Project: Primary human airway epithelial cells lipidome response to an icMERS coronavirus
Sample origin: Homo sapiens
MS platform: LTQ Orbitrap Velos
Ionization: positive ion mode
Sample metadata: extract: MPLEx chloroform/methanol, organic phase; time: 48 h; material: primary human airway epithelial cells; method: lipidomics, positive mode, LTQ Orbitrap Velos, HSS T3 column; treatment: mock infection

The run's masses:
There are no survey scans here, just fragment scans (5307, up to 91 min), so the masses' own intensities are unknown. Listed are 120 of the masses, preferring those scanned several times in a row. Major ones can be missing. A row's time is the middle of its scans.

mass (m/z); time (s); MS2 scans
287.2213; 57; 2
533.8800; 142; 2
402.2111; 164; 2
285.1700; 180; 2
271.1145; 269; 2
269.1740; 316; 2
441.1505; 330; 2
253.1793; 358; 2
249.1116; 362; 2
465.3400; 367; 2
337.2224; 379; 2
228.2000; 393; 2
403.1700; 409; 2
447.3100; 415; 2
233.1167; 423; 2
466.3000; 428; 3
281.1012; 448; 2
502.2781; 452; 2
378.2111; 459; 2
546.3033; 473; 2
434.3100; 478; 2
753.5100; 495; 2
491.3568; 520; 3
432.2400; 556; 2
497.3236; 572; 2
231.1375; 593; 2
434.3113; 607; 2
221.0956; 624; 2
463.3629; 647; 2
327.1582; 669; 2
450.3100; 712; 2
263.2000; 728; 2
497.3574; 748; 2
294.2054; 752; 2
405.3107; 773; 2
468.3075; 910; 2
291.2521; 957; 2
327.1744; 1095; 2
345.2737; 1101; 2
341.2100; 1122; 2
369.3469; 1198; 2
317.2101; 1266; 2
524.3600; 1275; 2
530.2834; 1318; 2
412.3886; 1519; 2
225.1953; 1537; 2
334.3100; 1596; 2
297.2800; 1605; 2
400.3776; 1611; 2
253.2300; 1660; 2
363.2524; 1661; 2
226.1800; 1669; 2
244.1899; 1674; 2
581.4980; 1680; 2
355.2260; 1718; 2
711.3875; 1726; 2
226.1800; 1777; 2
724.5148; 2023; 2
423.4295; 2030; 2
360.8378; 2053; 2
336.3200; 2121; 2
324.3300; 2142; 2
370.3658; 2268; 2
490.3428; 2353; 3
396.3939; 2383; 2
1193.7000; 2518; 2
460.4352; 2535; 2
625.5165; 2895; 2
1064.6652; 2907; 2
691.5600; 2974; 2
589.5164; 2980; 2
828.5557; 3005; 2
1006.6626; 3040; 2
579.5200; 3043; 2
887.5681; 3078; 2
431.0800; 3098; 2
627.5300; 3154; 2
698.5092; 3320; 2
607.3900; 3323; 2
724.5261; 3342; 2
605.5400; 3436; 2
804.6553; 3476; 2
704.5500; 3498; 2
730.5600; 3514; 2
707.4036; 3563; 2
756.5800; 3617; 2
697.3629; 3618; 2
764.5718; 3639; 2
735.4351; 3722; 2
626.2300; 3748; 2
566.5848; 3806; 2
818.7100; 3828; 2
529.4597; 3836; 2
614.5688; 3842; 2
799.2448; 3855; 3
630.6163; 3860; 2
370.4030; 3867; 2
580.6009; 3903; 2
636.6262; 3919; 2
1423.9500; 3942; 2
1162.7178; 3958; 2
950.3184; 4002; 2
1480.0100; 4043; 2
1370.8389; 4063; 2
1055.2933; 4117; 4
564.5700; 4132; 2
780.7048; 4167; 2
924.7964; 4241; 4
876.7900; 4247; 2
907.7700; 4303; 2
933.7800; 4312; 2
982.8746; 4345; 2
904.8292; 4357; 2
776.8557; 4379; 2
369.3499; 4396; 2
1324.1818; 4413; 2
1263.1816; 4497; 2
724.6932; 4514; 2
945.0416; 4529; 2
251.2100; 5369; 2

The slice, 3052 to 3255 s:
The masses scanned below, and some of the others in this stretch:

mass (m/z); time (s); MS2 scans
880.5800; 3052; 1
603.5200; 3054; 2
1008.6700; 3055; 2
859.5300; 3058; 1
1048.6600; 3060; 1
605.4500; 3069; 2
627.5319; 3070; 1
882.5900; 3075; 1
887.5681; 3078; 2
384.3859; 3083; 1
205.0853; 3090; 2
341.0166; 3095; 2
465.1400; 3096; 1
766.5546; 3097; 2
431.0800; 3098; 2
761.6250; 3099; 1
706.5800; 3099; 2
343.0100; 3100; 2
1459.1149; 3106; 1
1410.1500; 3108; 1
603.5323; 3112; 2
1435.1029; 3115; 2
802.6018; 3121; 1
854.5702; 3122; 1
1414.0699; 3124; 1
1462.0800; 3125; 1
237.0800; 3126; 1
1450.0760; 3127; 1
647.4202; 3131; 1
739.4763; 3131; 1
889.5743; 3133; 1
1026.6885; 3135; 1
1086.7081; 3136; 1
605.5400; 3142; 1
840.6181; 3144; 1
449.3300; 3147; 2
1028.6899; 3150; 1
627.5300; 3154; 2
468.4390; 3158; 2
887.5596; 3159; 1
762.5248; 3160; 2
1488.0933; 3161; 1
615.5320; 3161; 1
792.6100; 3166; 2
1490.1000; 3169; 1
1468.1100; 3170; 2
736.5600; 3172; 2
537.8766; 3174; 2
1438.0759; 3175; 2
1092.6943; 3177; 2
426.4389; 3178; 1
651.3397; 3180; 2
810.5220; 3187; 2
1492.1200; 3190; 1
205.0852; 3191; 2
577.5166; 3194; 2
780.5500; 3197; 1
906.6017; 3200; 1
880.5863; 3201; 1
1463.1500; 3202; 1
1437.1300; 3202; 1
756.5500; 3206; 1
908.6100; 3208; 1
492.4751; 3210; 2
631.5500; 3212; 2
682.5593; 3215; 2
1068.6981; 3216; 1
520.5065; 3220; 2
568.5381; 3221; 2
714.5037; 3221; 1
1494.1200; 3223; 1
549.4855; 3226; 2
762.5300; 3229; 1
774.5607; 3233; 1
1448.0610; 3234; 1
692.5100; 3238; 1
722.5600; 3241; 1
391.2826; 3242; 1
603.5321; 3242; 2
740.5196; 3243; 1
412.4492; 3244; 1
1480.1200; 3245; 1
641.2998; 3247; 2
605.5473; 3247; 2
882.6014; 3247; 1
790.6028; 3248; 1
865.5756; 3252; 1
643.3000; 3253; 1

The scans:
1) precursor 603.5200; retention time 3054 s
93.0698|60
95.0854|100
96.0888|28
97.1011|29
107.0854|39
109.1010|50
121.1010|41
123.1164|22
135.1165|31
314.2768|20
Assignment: Small ions: 135.1165 C10H15+, 123.1164 C9H15+, 121.1010 C9H13+, 109.1010 C8H13+, 107.0854 C8H11+, 97.1011 C7H13+, 95.0854 C7H11+, 93.0698 C7H9+.

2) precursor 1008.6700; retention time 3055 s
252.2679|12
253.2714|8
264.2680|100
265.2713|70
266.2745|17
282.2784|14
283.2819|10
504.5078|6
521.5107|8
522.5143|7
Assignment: [M+H-H2O]+ of C52H97NO18; a weak lead is iGb3Cer d18:1/16:0, CCCCCCCCCCCCCC=CC(O)C(COC1OC(CO)C(OC2OC(CO)C(O)C(OC3OC(CO)C(O)C(O)C3O)C2O)C(O)C1O)NC(=O)CCCCCCCCCCCCCCC or something close to it. The selected precursor is its M+2 isotope peak.

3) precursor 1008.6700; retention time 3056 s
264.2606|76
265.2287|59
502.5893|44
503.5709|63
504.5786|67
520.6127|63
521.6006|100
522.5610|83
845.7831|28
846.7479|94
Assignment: Ion formula probably C52H96NO17+. The selected precursor is its M+2 isotope peak.

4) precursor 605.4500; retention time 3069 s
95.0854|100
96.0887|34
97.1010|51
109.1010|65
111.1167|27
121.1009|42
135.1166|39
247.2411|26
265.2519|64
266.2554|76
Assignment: Small ions: 135.1166 C10H15+, 121.1009 C9H13+, 111.1167 C8H15+, 109.1010 C8H13+, 97.1010 C7H13+, 95.0854 C7H11+.

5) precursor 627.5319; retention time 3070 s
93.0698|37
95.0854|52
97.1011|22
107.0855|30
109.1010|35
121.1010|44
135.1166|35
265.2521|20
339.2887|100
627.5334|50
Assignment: Ion C41H71O4+, likely [M+H-H2O]+ of C41H72O5; structure open. Class: Glycerolipids.
Peak formulas, by exact mass:
93.0698 = C7H9+
95.0854 = C7H11+
97.1011 = C7H13+
107.0855 = C8H11+
109.1010 = C8H13+
121.1010 = C9H13+
135.1166 = C10H15+
265.2521 = C18H33O+
339.2887 = C21H39O3+
627.5334 = precursor

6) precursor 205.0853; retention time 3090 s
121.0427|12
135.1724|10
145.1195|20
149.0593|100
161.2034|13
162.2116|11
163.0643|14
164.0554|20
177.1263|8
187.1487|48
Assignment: Ion formula probably C12H13O3+. Much of the strong signal is not assigned to this ion.

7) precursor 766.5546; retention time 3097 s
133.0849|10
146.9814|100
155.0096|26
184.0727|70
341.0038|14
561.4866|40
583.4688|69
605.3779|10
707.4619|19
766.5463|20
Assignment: Ion formula probably C40H81NO10P+. This scan alone may not settle the call.
Peak formulas, by exact mass:
155.0096 = C3H8O5P+
184.0727 = C5H15NO4P+

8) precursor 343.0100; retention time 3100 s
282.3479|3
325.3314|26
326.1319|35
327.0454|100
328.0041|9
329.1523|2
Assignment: Reads as inorganic or metal-containing ion. This scan alone may not settle the call.

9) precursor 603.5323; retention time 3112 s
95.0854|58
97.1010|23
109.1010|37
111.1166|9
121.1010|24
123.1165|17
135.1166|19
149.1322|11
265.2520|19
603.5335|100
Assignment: Ion C39H71O4+, likely [M+H-H2O]+ of C39H72O5; structure open. Class: Glycerolipids.
Peak formulas, by exact mass:
95.0854 = C7H11+
97.1010 = C7H13+
109.1010 = C8H13+
111.1166 = C8H15+
121.1010 = C9H13+
123.1165 = C9H15+
135.1166 = C10H15+
149.1322 = C11H17+
265.2520 = C18H33O+
603.5335 = precursor

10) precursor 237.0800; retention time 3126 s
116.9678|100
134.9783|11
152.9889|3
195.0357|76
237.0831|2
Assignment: Reads as inorganic or metal-containing ion.

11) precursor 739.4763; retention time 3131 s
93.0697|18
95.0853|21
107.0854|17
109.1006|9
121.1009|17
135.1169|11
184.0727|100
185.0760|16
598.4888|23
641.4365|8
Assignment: Small ions: 135.1169 C10H15+, 121.1009 C9H13+, 109.1006 C8H13+, 107.0854 C8H11+, 95.0853 C7H11+, 93.0697 C7H9+.

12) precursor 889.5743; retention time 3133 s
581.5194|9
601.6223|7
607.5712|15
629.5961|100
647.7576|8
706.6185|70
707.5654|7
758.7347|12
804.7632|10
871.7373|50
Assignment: A weak lead: PI 36:0, C45H87O13P, [M+Na]+.

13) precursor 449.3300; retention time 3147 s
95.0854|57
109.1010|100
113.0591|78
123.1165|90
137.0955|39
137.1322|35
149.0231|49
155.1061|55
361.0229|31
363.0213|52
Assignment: Small ions: 137.1322 C10H17+, 123.1165 C9H15+, 109.1010 C8H13+, 95.0854 C7H11+.

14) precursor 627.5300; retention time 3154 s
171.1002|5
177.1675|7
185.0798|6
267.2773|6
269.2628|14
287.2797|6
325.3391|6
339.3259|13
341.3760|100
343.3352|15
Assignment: Ion formula probably C41H71O4+.
Peak formulas, by exact mass:
185.0798 = C9H13O4+
339.3259 = C22H43O2+
341.3760 = C23H49O+
343.3352 = C25H43+

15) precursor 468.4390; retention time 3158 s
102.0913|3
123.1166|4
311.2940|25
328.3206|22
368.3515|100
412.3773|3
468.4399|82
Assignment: [M+H]+ of C29H57NO3; a weak lead is CCCCCCCCCCCCCCCCCC(=O)OCCN1C(C)(C)CC(O)CC1(C)C or something close to it. Class: Fatty Acyls.
Peak formulas, by exact mass:
123.1166 = C9H15+
311.2940 = C20H39O2+ (C9H19NO lost)
328.3206 = C20H42NO2+ (C9H16O lost)
368.3515 = C23H46NO2+ (C6H12O lost)
468.4399 = precursor

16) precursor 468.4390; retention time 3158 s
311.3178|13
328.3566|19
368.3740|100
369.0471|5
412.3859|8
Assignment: The ion is C29H58NO3+. This scan alone may not settle the call. Much of the strong signal is not assigned to this ion.

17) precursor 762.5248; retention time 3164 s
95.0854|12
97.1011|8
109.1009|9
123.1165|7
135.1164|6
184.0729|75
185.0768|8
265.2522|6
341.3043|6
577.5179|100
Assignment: [M+H]+ of PS 34:1, C40H76NO10P (rule-based lipid annotation).
Peak formulas, by exact mass:
95.0854 = C7H11+
97.1011 = C7H13+
109.1009 = C8H13+
123.1165 = C9H15+
135.1164 = C10H15+
265.2522 = C18H33O+
341.3043 = C21H41O3+
577.5179 = C37H69O4+ (C3H8NO6P lost)

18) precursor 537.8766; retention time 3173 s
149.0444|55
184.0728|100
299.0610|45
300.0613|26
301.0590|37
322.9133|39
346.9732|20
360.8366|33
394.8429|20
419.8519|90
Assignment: Unknown.

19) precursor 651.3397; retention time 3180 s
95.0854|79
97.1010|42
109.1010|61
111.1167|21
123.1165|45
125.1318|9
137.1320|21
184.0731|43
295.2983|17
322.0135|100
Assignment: Small ions: 137.1320 C10H17+, 125.1318 C9H17+, 123.1165 C9H15+, 111.1167 C8H15+, 109.1010 C8H13+, 97.1010 C7H13+, 95.0854 C7H11+.

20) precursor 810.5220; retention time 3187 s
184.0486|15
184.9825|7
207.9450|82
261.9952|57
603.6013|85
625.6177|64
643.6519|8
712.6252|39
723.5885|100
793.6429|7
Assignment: The ion is C42H78NNaO10P+. This scan alone may not settle the call. Much of the strong signal is not assigned to this ion.

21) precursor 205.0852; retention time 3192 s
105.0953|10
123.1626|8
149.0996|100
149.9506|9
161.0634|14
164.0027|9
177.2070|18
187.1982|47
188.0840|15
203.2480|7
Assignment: Ion formula probably C12H13O3+. This scan alone may not settle the call. Much of the strong signal is not assigned to this ion.

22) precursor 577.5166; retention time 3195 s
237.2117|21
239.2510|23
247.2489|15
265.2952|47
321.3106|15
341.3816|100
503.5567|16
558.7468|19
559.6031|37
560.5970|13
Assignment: The ion is C37H69O4+. This scan alone may not settle the call. Much of the strong signal is not assigned to this ion.

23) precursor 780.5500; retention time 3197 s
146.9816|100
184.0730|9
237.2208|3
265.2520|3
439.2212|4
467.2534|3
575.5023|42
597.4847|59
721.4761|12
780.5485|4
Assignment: Ion C42H80NNaO8P+, likely [M+Na]+ of C42H80NO8P; structure open. Class: Glycerophospholipids.
Peak formulas, by exact mass:
146.9816 = C2H5NaO4P+
439.2212 = C21H37NaO6P+
721.4761 = C39H71NaO8P+ (C3H9N lost)
780.5485 = precursor

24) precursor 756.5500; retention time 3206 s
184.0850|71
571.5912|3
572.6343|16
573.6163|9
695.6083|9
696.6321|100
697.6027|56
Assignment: Ion formula probably C42H79NO8P+. This scan alone may not settle the call. Much of the strong signal is not assigned to this ion.

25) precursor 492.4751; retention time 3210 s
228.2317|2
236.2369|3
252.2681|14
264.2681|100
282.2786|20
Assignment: Fragments are those of a ceramide. Mass fits Cer 18:1;O2/14:0, C32H63NO3, as [M+H-H2O]+.
Peak formulas, by exact mass:
252.2681 = C17H34N+
264.2681 = C18H34N+
282.2786 = C18H36NO+

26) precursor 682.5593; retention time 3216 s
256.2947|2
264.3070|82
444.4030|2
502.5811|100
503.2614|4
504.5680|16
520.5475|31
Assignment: The ion is C40H76NO7+. This scan alone may not settle the call. Much of the strong signal is not assigned to this ion.

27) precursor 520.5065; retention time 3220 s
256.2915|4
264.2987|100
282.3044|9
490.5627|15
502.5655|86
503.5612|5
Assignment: The ion is C34H66NO2+. This scan alone may not settle the call. Much of the strong signal is not assigned to this ion.

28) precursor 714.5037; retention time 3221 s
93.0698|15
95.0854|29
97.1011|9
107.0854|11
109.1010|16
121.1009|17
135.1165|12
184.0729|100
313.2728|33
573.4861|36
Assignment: The ion is C39H73NO8P+. Class: Glycerophospholipids.
Peak formulas, by exact mass:
93.0698 = C7H9+
95.0854 = C7H11+
97.1011 = C7H13+
107.0854 = C8H11+
109.1010 = C8H13+
121.1009 = C9H13+
135.1165 = C10H15+
184.0729 = C5H15NO4P+
313.2728 = C19H37O3+
573.4861 = C37H65O4+ (C2H8NO4P lost)

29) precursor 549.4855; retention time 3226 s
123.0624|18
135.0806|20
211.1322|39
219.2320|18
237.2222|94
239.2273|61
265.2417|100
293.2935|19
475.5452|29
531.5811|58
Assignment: Ion formula probably C35H65O4+.

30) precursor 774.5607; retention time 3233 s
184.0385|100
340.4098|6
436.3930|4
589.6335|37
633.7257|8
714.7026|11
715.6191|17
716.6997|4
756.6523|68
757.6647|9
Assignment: Probably PS 36:0, C42H82NO10P, as [M+H-H2O]+.

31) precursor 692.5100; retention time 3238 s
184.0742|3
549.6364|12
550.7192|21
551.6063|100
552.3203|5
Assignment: Reads as inorganic or metal-containing ion.

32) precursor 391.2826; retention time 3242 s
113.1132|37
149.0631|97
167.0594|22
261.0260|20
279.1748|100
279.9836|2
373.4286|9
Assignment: Reads as siloxane background ion. This scan alone may not settle the call.

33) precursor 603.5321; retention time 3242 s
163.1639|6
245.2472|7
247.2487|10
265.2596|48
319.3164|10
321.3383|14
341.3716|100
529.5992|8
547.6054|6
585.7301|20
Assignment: The ion is C39H71O4+. This scan alone may not settle the call. Much of the strong signal is not assigned to this ion.

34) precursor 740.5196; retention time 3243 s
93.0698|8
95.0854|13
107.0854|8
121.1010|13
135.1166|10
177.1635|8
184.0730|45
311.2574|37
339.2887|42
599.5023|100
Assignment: The ion is C41H75NO8P+. Class: Glycerophospholipids.
Peak formulas, by exact mass:
93.0698 = C7H9+
95.0854 = C7H11+
107.0854 = C8H11+
121.1010 = C9H13+
135.1166 = C10H15+
177.1635 = C13H21+
184.0730 = C5H15NO4P+
311.2574 = C19H35O3+
339.2887 = C21H39O3+
599.5023 = C39H67O4+ (C2H8NO4P lost)

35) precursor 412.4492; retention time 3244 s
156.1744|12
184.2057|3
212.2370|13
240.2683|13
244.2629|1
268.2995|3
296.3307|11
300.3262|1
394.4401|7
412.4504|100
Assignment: Ion C27H58NO+, likely [M+H]+ of C27H57NO; structure open. Class: Organonitrogen compounds.
Peak formulas, by exact mass:
156.1744 = C10H22N+
184.2057 = C12H26N+
212.2370 = C14H30N+
240.2683 = C16H34N+ (C11H24O lost)
244.2629 = C15H34NO+ (C12H24 lost)
268.2995 = C18H38N+ (C9H20O lost)
296.3307 = C20H42N+ (C7H16O lost)
300.3262 = C19H42NO+ (C8H16 lost)
394.4401 = C27H56N+ (H2O lost)
412.4504 = precursor

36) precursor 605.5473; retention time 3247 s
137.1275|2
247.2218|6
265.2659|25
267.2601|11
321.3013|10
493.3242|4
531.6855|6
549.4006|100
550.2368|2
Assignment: The ion is C39H73O4+. This scan alone may not settle the call. Much of the strong signal is not assigned to this ion.

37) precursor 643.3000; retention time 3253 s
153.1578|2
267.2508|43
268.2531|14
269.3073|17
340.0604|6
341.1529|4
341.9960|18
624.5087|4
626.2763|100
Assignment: Losses from the precursor: NH3 to 626.2763.

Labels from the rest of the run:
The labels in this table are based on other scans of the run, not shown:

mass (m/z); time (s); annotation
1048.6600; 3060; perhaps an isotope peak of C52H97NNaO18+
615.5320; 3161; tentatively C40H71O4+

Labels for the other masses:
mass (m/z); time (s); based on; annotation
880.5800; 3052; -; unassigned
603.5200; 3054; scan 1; unassigned
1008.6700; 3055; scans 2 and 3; perhaps an isotope peak of C52H96NO17+
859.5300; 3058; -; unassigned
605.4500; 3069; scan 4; unassigned
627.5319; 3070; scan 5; probably C41H72O5 [M+H-H2O]+
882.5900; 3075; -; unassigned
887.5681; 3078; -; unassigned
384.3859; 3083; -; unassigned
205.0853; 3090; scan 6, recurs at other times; tentatively C12H13O3+ (the spectrum may be mixed) (perhaps background, or a peak's tail)
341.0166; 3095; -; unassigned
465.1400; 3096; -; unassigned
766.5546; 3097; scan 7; tentatively C40H81NO10P+
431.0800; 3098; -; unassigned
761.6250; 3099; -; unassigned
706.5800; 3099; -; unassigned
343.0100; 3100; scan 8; probably an inorganic or metal-containing ion
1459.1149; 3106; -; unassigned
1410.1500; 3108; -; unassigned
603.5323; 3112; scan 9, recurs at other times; probably C39H72O5 [M+H-H2O]+ (perhaps background, or a peak's tail)
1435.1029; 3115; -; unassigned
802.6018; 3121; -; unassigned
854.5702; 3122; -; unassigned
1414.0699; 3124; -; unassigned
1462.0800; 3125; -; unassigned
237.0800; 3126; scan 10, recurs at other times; probably an inorganic or metal-containing ion (perhaps background, or a peak's tail)
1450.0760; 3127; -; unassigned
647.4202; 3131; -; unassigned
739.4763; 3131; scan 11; unassigned
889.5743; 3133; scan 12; tentatively PI 36:0, C45H87O13P [M+Na]+
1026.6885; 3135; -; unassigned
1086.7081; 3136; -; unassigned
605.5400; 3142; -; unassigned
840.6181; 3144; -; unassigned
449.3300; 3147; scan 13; unassigned
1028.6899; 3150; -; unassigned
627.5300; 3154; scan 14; tentatively C41H71O4+
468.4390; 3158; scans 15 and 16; tentatively CCCCCCCCCCCCCCCCCC(=O)OCCN1C(C)(C)CC(O)CC1(C)C or an isomer, C29H57NO3 [M+H]+, usually a lab contaminant
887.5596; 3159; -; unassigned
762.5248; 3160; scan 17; PS 34:1, C40H76NO10P [M+H]+
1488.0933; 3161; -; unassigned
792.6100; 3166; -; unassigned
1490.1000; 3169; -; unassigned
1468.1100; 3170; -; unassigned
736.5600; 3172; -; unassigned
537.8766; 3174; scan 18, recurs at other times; unassigned (perhaps background, or a peak's tail)
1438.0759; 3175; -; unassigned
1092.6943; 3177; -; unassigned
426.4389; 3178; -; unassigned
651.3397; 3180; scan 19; unassigned
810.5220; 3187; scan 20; probably C42H78NNaO10P+ (the spectrum may be mixed)
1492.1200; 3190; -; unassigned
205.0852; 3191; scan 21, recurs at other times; tentatively C12H13O3+ (the spectrum may be mixed) (perhaps background, or a peak's tail)
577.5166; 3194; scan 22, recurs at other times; probably C37H69O4+ (the spectrum may be mixed) (perhaps background, or a peak's tail)
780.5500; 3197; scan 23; probably C42H80NO8P [M+Na]+
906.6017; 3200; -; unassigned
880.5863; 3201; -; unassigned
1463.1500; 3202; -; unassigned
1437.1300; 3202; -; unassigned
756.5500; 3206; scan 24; tentatively C42H79NO8P+ (the spectrum may be mixed)
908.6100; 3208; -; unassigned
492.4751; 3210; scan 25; Cer 18:1;O2/14:0, C32H63NO3 [M+H-H2O]+
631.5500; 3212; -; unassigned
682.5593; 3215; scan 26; probably C40H76NO7+ (the spectrum may be mixed)
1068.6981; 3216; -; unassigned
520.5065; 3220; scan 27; probably C34H66NO2+ (the spectrum may be mixed)
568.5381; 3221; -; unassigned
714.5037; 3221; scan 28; C39H73NO8P+
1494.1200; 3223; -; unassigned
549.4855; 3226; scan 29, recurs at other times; tentatively C35H65O4+ (perhaps background, or a peak's tail)
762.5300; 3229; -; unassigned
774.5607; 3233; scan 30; likely PS 36:0, C42H82NO10P [M+H-H2O]+
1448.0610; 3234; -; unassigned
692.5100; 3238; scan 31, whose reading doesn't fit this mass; unassigned
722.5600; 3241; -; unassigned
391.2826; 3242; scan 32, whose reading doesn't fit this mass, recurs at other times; unassigned (perhaps background, or a peak's tail)
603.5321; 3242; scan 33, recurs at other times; probably C39H71O4+ (the spectrum may be mixed) (perhaps background, or a peak's tail)
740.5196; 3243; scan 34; C41H75NO8P+
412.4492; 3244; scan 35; probably C27H57NO [M+H]+
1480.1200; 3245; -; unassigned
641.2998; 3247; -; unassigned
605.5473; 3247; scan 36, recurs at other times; probably C39H73O4+ (the spectrum may be mixed) (perhaps background, or a peak's tail)
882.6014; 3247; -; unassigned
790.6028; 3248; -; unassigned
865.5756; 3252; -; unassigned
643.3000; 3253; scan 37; unassigned